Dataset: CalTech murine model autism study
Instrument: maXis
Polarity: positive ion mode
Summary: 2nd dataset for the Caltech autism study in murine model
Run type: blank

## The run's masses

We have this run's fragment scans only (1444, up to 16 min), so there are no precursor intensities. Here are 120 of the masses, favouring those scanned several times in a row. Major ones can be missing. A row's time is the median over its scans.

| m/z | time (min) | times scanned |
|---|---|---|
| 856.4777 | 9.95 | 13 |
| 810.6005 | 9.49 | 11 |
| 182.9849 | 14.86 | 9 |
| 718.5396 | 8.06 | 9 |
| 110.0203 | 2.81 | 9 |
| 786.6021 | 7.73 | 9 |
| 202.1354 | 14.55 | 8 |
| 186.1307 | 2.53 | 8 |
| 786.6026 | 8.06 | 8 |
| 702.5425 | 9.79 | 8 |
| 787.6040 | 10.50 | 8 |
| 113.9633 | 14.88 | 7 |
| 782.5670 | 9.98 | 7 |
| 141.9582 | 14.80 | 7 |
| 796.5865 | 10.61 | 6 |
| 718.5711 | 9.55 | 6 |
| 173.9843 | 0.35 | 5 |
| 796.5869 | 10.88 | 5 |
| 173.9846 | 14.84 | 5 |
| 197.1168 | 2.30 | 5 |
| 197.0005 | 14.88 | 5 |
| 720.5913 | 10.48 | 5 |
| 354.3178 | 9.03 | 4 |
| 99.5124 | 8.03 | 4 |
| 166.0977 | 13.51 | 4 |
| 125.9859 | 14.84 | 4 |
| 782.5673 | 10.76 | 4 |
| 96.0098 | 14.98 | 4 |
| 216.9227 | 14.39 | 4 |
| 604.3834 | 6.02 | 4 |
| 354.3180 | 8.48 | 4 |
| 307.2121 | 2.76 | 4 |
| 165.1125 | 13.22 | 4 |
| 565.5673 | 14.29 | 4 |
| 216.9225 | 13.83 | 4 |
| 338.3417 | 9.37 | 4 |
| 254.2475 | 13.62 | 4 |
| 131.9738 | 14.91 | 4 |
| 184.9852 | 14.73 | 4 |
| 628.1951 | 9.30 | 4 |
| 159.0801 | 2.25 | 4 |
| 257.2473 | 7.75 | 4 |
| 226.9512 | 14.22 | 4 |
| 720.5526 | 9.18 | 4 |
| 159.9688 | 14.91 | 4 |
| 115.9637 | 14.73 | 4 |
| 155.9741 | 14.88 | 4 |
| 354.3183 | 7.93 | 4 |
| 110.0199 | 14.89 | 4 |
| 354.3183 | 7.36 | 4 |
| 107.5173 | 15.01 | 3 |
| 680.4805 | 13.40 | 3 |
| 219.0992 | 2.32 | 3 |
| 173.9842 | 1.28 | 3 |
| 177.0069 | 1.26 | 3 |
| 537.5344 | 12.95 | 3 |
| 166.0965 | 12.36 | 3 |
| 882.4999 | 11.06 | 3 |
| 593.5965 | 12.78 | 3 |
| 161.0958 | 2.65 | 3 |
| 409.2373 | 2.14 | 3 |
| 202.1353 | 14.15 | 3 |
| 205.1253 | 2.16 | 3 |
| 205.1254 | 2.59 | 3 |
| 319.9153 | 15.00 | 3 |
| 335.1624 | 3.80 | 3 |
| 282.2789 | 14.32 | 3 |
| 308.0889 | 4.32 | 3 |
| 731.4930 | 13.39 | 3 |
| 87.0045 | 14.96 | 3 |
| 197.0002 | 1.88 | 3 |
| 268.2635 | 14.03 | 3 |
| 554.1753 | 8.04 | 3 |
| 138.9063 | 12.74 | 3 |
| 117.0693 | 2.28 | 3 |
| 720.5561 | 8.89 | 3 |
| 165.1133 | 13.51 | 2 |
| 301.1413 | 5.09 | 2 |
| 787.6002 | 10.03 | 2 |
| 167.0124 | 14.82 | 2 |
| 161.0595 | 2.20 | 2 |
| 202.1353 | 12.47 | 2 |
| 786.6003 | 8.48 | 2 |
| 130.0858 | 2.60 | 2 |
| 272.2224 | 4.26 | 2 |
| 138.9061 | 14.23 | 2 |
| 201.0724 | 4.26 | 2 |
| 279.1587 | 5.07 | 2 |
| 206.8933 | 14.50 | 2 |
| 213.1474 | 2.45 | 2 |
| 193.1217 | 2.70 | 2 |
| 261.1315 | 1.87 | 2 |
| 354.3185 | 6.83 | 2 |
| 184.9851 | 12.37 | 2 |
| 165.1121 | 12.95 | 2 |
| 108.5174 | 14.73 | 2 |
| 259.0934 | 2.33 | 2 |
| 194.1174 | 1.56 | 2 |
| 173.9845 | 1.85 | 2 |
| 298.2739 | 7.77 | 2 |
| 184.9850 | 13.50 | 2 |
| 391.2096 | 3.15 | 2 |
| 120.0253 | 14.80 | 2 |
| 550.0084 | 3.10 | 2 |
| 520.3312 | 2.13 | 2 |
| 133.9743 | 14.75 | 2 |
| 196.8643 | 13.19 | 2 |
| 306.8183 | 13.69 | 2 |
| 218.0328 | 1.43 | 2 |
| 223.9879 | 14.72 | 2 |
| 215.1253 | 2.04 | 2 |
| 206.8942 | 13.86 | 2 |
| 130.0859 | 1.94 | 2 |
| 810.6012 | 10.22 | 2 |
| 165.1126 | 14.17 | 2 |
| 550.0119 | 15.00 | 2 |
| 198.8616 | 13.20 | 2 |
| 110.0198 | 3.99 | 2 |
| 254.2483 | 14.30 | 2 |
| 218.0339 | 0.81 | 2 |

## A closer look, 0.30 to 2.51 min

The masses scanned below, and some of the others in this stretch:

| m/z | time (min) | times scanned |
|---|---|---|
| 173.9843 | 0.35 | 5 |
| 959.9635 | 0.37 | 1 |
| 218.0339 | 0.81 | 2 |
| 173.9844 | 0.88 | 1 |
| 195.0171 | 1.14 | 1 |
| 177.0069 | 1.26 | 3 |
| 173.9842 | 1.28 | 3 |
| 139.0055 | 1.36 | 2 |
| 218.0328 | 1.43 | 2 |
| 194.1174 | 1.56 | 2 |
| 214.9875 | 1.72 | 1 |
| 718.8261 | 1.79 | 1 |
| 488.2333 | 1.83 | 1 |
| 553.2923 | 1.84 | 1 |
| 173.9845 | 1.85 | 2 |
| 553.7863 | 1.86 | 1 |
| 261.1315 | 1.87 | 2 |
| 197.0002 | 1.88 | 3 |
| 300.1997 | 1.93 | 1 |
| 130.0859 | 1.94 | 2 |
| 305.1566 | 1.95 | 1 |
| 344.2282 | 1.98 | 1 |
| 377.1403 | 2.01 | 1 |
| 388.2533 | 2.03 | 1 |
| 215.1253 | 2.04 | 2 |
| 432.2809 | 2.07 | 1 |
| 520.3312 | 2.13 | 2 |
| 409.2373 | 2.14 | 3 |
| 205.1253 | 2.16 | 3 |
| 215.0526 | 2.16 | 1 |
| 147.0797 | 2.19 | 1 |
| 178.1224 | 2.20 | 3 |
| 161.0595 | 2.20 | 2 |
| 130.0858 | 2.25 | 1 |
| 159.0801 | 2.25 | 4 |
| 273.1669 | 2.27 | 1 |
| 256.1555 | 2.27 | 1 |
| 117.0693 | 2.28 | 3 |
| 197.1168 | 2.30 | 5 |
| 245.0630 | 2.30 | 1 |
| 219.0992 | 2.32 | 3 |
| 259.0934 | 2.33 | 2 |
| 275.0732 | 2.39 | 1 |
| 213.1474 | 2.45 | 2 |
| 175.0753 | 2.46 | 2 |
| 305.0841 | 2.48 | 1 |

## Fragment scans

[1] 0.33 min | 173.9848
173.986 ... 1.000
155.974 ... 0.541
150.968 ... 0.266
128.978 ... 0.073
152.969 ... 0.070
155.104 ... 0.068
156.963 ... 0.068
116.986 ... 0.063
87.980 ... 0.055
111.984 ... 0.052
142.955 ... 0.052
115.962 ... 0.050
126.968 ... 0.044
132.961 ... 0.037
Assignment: Likely inorganic or metal-containing ion.

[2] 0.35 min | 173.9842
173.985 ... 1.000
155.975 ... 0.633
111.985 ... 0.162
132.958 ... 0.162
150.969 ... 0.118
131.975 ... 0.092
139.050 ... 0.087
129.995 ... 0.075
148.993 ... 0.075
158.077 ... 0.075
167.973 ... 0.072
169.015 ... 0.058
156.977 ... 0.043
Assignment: Likely inorganic or metal-containing ion.

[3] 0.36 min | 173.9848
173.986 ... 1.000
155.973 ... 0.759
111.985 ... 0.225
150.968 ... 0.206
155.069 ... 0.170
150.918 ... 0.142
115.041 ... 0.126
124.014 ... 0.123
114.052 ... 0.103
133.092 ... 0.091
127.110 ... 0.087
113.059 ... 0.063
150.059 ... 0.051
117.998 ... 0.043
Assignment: Tentative composition C5H4NO4S+. A better scan would help confirm this.

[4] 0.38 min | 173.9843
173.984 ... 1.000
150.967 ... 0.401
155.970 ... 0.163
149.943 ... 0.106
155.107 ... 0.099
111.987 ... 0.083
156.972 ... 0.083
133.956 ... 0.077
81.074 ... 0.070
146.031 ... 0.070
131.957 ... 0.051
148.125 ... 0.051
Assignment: Tentative composition C5H4NO4S+. A better scan would help confirm this.

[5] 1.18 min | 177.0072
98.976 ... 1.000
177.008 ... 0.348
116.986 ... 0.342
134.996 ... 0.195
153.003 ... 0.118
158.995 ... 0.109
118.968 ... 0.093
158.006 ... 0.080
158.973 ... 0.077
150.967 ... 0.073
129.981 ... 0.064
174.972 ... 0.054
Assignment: Likely inorganic or metal-containing ion.

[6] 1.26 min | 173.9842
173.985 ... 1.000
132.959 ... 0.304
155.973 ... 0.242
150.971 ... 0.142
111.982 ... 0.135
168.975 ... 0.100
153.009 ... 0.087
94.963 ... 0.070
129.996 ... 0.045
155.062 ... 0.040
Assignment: Likely inorganic or metal-containing ion.

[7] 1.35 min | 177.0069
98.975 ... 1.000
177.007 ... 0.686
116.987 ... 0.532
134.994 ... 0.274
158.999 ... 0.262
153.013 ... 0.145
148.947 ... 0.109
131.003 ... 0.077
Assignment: Likely inorganic or metal-containing ion.

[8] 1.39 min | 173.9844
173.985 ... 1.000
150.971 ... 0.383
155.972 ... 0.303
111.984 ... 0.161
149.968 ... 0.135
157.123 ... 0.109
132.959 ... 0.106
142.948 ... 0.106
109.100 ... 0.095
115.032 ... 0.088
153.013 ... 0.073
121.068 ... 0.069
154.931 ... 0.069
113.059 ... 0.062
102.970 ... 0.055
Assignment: Tentative composition C5H4NO4S+. A better scan would help confirm this.

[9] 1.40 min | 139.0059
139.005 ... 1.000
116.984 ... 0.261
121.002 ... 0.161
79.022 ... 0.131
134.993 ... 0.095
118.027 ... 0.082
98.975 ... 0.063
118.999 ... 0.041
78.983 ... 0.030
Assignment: Tentative composition C3H7O4S+. A better scan would help confirm this.

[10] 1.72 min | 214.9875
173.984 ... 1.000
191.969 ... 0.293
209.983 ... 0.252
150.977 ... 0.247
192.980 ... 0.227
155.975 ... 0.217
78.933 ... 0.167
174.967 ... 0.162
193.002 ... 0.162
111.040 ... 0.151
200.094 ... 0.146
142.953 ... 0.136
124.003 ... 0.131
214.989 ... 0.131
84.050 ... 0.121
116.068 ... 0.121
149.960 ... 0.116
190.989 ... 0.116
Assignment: Likely inorganic or metal-containing ion. A better scan would help confirm this.

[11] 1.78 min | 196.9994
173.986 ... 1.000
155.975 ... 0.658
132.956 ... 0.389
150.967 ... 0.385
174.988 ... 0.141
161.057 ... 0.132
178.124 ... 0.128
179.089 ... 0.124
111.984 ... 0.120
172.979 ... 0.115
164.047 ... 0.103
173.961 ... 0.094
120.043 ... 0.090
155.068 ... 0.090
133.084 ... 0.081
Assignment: Likely inorganic or metal-containing ion.

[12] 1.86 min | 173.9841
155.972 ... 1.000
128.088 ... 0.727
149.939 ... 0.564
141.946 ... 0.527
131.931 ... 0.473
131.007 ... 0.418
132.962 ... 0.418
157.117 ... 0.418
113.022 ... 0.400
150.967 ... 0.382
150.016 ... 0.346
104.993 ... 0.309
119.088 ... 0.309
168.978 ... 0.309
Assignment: Tentative composition C5H4NO4S+. A better scan would help confirm this.

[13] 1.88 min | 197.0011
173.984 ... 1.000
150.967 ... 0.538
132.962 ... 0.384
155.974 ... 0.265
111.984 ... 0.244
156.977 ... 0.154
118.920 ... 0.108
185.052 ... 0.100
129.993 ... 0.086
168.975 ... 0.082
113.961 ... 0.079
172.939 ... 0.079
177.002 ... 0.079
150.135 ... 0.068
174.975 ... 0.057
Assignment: Likely inorganic or metal-containing ion.

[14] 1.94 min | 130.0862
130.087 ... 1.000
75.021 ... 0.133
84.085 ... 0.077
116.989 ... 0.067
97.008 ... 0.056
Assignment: Composition C6H12NO2+; not identified further.

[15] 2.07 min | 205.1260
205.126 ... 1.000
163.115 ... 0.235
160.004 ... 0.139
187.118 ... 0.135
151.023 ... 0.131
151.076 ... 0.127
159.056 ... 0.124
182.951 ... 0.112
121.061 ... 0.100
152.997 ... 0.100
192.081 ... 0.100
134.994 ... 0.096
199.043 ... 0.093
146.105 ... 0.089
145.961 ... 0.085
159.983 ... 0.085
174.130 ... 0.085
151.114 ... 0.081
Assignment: Precursor loses C2H2O to 163.115. Formula: undetermined. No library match.

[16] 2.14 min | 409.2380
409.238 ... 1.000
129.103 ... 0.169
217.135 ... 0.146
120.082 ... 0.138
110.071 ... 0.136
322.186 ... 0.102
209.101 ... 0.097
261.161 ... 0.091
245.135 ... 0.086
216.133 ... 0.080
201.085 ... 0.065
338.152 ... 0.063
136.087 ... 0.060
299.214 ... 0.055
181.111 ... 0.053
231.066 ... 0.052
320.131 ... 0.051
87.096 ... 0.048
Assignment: Formula: undetermined. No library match.

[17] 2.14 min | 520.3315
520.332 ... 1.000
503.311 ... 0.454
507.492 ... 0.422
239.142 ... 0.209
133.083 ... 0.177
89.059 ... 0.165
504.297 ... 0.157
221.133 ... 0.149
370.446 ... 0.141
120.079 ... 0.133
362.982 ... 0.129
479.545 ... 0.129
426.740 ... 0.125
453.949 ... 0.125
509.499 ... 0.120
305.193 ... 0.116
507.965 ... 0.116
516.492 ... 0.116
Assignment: Tentative composition C22H50NO12+. A better scan would help confirm this. Some main peaks are unassigned, so the spectrum may be mixed.

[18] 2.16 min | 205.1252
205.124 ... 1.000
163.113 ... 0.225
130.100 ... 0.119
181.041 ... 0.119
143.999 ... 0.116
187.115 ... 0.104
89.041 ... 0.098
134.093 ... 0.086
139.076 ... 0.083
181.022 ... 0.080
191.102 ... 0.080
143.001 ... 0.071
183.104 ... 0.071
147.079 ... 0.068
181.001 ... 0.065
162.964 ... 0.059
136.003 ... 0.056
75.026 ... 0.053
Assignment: Precursor loses H2O to 187.115. Formula: undetermined. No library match.

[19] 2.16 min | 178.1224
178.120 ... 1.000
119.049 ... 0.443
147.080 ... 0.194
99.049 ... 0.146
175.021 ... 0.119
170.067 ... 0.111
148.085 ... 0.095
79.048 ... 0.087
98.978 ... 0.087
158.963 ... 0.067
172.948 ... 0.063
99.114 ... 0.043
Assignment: Precursor loses CH5N to 147.080, C3H9N to 119.049. Formula: undetermined. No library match.

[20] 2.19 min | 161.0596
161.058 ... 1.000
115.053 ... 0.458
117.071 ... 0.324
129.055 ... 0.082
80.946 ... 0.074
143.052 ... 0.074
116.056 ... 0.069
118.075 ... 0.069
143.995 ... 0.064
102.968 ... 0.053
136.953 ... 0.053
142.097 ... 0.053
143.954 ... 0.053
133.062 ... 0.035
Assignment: C10H9O2+; most likely C10H8O2 as [M+H]+. No structure assigned.
Peak assignments: 115.053 = C9H7+ (loss of CH2O2); 117.071 = C9H9+ (loss of CO2); 161.058 = C10H9O2+ precursor
Possible structures for C10H8O2 [M+H]+ (probability): 6-Methylcoumarin, Cc1ccc2oc(=O)ccc2c1: 11%; other: 89%

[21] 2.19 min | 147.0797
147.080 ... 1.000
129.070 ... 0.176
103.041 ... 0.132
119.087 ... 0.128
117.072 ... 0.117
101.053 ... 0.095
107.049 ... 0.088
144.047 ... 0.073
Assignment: C10H11O+; most likely C10H10O as [M+H]+. No structure assigned.

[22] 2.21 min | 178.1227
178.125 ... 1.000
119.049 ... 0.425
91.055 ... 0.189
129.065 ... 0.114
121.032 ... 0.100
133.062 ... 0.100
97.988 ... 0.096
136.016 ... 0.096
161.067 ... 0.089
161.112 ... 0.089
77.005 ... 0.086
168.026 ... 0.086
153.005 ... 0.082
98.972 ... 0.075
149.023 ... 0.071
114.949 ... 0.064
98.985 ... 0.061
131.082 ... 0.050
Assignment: Precursor loses C3H9N to 119.049. Formula: undetermined. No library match.

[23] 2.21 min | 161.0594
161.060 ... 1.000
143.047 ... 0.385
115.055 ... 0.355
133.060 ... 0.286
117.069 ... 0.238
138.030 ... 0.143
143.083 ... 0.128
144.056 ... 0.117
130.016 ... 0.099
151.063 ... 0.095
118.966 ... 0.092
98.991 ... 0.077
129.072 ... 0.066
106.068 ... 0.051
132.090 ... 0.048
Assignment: C10H9O2+; most likely C10H8O2 as [M+H]+. No structure assigned.

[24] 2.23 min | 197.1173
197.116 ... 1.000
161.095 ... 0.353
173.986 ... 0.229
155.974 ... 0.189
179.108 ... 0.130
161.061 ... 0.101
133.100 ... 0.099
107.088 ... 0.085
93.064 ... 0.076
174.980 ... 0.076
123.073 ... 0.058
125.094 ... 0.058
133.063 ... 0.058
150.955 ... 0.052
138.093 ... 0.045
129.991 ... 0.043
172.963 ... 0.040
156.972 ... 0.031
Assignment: C11H17O3+; most likely C11H16O3 as [M+H]+. No structure assigned.

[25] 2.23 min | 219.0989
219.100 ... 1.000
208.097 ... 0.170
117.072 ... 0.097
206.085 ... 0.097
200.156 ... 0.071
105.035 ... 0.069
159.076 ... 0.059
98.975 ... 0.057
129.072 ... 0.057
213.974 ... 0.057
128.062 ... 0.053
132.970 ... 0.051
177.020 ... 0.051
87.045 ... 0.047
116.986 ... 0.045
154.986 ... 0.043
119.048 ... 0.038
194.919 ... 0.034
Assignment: Comes out with scan 24, and the two masses fit one molecule, C11H16O3, as [M+H]+ there and [M+Na]+ here. So this ion is probably C11H16NaO3+.

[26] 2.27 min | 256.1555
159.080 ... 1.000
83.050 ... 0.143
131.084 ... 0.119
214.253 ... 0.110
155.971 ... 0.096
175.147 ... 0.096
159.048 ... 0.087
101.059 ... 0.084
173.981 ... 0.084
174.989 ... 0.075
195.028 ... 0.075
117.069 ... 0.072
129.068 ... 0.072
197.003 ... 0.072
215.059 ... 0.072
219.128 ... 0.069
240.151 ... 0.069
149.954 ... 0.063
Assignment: Tentative formulas, best first: C13H22NO4+, score 0.13. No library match.

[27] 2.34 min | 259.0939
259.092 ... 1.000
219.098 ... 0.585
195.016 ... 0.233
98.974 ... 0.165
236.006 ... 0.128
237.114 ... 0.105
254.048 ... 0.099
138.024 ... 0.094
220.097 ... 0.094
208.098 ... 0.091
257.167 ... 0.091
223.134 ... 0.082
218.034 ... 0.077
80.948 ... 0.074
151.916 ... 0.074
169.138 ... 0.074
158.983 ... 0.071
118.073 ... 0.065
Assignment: Tentative composition C13H16NaO4+. A better scan would help confirm this.

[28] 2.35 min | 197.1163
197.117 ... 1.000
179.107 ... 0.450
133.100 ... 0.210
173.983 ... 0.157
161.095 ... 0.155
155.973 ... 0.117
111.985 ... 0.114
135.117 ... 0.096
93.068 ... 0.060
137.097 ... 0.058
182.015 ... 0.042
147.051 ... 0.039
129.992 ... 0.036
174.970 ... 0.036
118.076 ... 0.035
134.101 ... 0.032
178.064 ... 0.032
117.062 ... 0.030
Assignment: Tentatively Loliolide, CC1(C)CC(O)CC2(C)OC(=O)C=C12 or a related isomer (C11H16O3, [M+H]+).
Peak assignments: 133.100 = C10H13+ (loss of CH2O2 + H2O); 135.117 = C10H15+ (loss of CH2O3); 161.095 = C11H13O+ (loss of 2 H2O); 179.107 = C11H15O2+ (loss of H2O); 197.117 = C11H17O3+ precursor
Possible structures for C11H16O3 [M+H]+ (probability): Loliolide, CC1(C)CC(O)CC2(C)OC(=O)C=C12: 44%; CC1=CC(=O)C2(C)CC(O)CC2(C)O1: 7%; 9-cyclopropyl-9-hydroxy-2-oxaspiro[4.4]nonan-1-one, O=C1OCCC12CCCC2(O)C1CC1: 3%; other: 46%

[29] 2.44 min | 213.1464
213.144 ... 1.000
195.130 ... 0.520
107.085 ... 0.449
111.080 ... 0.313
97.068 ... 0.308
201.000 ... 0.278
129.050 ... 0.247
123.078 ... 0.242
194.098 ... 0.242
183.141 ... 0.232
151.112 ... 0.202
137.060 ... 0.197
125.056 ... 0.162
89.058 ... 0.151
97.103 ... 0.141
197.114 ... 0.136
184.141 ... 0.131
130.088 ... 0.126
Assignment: Formula: undetermined. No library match.

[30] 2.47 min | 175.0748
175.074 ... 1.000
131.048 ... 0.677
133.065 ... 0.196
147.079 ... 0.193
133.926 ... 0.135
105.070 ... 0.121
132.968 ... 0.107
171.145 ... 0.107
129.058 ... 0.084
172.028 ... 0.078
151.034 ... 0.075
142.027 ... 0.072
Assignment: Composition C11H11O2+; not identified further.
Peak assignments: 105.070 = C8H9+ (loss of C3H2O2); 131.048 = C9H7O+ (loss of C2H4O); 133.065 = C9H9O+ (loss of C2H2O); 147.079 = C10H11O+ (loss of CO); 175.074 = C11H11O2+ precursor
Possible structures for C11H10O2 [M+H]+ (probability): 2-(2H-chromen-2-yl)acetaldehyde, O=CCC1C=Cc2ccccc2O1: 10%; 2-(2H-chromen-4-yl)acetaldehyde, O=CCC1=CCOc2ccccc21: 6%; other: 84%

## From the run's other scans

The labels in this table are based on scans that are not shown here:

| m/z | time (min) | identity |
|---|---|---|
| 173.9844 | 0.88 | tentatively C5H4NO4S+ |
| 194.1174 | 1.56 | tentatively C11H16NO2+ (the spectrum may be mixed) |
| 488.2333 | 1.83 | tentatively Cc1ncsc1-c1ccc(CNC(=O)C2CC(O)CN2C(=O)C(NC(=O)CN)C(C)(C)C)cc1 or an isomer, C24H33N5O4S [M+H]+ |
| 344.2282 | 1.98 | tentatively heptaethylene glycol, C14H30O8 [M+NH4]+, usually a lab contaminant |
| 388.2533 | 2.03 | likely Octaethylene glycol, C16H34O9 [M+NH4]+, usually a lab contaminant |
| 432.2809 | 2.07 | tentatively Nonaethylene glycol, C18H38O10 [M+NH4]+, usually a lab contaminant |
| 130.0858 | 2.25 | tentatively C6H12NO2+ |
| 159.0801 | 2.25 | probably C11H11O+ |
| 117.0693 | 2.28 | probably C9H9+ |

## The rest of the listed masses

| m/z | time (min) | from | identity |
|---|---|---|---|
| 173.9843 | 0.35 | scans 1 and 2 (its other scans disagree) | probably an inorganic or metal-containing ion |
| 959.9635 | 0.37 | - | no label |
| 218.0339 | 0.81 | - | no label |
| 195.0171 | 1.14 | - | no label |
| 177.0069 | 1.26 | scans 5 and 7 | probably an inorganic or metal-containing ion |
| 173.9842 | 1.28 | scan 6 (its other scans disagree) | probably an inorganic or metal-containing ion |
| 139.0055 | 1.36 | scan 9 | tentatively C3H7O4S+ |
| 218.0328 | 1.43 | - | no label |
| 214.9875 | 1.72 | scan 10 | probably an inorganic or metal-containing ion |
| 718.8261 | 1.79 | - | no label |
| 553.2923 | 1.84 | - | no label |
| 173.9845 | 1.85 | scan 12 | tentatively C5H4NO4S+ |
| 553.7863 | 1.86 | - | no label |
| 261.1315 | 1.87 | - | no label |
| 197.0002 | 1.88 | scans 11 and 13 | probably an inorganic or metal-containing ion |
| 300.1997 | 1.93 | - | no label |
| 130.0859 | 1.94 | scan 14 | probably C6H12NO2+ |
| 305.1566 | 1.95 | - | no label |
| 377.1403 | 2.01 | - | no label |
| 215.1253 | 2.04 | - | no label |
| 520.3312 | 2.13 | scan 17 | tentatively C22H50NO12+ (the spectrum may be mixed) |
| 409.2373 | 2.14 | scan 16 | no label |
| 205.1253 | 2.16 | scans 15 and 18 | no label |
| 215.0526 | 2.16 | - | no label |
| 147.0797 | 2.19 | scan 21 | probably C10H10O [M+H]+ |
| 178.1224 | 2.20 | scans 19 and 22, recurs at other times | no label (perhaps background, or a peak's tail) |
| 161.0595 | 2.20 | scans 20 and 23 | probably C10H8O2 [M+H]+ |
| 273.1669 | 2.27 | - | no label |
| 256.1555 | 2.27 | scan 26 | no label |
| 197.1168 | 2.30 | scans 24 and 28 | tentatively Loliolide or an isomer, C11H16O3 [M+H]+ |
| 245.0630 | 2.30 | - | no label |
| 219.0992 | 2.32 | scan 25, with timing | probably [M+Na]+ of the molecule that gives 197.1168 (tentatively Loliolide or an isomer) |
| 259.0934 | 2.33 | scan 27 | tentatively C13H16NaO4+ |
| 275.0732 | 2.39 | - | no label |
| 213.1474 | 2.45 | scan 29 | no label |
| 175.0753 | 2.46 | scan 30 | C11H11O2+ |
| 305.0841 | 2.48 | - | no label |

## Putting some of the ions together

- At 2.30 min, 2 masses probably come from one molecule, tentatively Loliolide or an isomer (C11H16O3): 197.1168 [M+H]+ and 219.0992 [M+Na]+.